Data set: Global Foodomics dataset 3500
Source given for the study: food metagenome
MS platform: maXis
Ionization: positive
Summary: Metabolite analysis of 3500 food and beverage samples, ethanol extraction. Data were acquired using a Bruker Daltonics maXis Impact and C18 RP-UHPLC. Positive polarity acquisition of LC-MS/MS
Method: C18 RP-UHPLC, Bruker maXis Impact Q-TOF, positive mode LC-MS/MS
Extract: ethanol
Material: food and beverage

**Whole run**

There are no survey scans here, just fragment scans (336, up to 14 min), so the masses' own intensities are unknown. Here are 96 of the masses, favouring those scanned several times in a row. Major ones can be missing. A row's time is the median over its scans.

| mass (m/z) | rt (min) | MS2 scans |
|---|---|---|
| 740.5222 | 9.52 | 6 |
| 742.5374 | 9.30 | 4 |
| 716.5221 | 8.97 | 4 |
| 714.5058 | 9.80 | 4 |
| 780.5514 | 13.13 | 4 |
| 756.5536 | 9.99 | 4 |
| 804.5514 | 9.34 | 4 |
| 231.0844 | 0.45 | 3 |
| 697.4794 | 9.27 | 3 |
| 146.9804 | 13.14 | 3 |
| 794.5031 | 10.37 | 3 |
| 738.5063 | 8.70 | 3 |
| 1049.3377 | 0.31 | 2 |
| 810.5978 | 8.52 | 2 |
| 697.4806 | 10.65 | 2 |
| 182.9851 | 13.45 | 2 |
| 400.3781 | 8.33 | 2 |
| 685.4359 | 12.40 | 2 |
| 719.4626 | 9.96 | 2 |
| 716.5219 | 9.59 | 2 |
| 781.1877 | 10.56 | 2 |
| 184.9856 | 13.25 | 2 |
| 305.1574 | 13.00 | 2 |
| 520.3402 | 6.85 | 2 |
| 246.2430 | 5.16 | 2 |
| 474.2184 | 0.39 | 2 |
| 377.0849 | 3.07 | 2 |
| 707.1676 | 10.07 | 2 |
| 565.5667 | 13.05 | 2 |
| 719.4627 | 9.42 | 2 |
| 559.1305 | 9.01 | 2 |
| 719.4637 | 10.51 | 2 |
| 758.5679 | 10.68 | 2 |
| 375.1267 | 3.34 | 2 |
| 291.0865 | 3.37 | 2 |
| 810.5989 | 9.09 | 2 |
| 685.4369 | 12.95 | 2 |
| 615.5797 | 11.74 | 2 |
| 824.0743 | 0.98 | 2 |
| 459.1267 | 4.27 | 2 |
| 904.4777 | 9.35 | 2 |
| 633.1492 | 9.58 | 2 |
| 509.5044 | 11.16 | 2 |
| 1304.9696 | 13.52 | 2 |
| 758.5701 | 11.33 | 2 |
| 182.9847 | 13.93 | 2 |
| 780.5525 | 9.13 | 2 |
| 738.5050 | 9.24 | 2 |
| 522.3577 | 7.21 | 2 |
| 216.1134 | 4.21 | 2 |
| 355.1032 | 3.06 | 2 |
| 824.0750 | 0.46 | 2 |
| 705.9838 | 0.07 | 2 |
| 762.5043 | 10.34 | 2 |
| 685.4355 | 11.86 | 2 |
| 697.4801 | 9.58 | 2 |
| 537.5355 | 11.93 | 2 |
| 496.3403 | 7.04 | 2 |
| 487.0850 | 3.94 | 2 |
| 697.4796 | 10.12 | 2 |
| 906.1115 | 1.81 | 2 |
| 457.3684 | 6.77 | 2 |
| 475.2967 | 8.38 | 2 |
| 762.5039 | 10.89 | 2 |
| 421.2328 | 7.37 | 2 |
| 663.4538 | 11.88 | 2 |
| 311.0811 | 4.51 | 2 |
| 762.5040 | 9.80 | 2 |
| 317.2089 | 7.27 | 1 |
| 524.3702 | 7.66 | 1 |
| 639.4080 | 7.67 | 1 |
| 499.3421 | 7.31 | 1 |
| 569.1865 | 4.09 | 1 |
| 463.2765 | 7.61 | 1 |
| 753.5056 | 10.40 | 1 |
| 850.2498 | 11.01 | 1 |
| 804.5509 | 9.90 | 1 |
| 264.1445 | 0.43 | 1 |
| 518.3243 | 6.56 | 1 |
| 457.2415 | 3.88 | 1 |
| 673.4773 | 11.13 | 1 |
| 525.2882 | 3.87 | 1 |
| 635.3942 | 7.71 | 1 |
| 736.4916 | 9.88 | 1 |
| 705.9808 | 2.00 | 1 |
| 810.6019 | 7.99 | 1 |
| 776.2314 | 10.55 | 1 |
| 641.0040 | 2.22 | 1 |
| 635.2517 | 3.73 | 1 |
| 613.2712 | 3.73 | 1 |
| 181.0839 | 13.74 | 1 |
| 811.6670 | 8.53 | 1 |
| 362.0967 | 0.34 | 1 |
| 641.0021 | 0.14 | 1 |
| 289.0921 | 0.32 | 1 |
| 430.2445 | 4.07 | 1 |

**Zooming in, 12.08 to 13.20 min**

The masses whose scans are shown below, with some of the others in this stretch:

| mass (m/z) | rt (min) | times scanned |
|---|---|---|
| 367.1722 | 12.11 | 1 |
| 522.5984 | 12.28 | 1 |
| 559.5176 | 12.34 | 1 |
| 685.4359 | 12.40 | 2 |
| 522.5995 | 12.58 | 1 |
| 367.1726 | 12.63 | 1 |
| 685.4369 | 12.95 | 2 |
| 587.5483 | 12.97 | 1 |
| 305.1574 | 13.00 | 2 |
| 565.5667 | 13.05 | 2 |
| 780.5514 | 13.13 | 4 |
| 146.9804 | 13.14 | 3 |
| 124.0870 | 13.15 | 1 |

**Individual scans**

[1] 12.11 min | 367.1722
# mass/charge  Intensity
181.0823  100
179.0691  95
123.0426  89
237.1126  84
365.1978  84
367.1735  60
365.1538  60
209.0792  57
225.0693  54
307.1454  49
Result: Tentative composition C17H28NaO7+. This spectrum alone may not be enough to confirm it.

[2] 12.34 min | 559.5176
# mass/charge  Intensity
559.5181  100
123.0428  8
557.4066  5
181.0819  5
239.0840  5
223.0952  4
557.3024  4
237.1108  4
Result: Ion formula C34H68N2NaO2+; adduct and structure open. This ion alone may not settle the call.

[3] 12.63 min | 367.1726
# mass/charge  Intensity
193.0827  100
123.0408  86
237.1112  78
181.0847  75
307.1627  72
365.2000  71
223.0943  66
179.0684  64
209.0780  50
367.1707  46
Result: Tentative composition C17H28NaO7+. This spectrum alone may not be enough to confirm it. Estimated probability 0.66.
Fragment ions:
m/z 367.1707 precursor
m/z 237.1112 C13H17O4+
m/z 223.0943 C10H16NaO4+
m/z 209.0780 C9H14NaO4+
m/z 193.0827 C9H14NaO3+
m/z 179.0684 C8H12NaO3+
m/z 123.0408 C5H8NaO2+

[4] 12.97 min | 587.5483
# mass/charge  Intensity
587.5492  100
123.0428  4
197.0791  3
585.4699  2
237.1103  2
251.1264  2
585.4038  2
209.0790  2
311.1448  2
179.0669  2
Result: Ion formula C36H72N2NaO2+; adduct and structure open. This ion alone may not settle the call.

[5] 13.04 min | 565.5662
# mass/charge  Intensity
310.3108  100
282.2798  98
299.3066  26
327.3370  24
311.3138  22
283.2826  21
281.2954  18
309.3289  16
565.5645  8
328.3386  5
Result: Ion C36H73N2O2+, likely [M+H]+ of C36H72N2O2; structure open. Estimated probability 0.99. Class: Fatty Acyls.
Ranked candidates for C36H72N2O2 [M+H]+:
0.53 N-[2-(hexadecanoylamino)ethyl]octadecanamide, CCCCCCCCCCCCCCCCCC(=O)NCCNC(=O)CCCCCCCCCCCCCCC
0.47 not listed
Fragment ions:
m/z 565.5645 precursor
m/z 327.3370 C20H43N2O+
m/z 310.3108 C20H40NO+
m/z 299.3066 C18H39N2O+
m/z 282.2798 C18H36NO+
m/z 281.2954 C18H37N2+

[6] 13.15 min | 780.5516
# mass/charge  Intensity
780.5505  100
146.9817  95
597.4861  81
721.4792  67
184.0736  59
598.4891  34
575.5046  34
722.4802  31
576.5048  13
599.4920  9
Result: Ion C42H80NNaO8P+, likely [M+Na]+ of C42H80NO8P; structure open. Estimated probability 0.74.
Fragment ions:
m/z 780.5505 precursor
m/z 721.4792 C39H71NaO8P+ (loss of C3H9N)
m/z 575.5046 C37H67O4+
m/z 146.9817 C2H5NaO4P+

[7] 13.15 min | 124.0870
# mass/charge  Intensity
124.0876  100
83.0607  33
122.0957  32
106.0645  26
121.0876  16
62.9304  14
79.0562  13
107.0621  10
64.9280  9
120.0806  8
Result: Ion formula C6H10N3+; adduct and structure open.

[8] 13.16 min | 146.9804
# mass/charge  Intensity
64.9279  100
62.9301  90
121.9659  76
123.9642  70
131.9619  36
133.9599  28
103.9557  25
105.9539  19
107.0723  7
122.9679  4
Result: Likely inorganic or metal-containing ion. Estimated probability 0.80.

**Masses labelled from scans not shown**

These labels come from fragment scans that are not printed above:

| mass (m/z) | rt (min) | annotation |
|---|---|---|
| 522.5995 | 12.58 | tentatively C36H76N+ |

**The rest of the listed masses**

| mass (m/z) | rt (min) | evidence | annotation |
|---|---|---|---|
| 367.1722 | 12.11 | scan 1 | tentatively C17H28NaO7+ |
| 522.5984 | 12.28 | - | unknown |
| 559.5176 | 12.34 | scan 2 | probably C34H68N2NaO2+ |
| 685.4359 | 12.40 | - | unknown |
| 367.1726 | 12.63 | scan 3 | tentatively C17H28NaO7+ |
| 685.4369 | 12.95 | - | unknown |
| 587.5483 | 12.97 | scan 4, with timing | probably [M+Na]+ of the molecule that gives 565.5667 (C36H72N2O2) |
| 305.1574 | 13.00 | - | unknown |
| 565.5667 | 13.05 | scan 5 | probably C36H72N2O2 [M+H]+ |
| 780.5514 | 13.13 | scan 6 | probably C42H80NO8P [M+Na]+ |
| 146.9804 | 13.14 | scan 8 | probably an inorganic or metal-containing ion |
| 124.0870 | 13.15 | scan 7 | probably C6H10N3+ |

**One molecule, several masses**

- At 13.05 min, 2 masses probably come from one molecule, C36H72N2O2: 565.5667 [M+H]+ and 587.5483 [M+Na]+.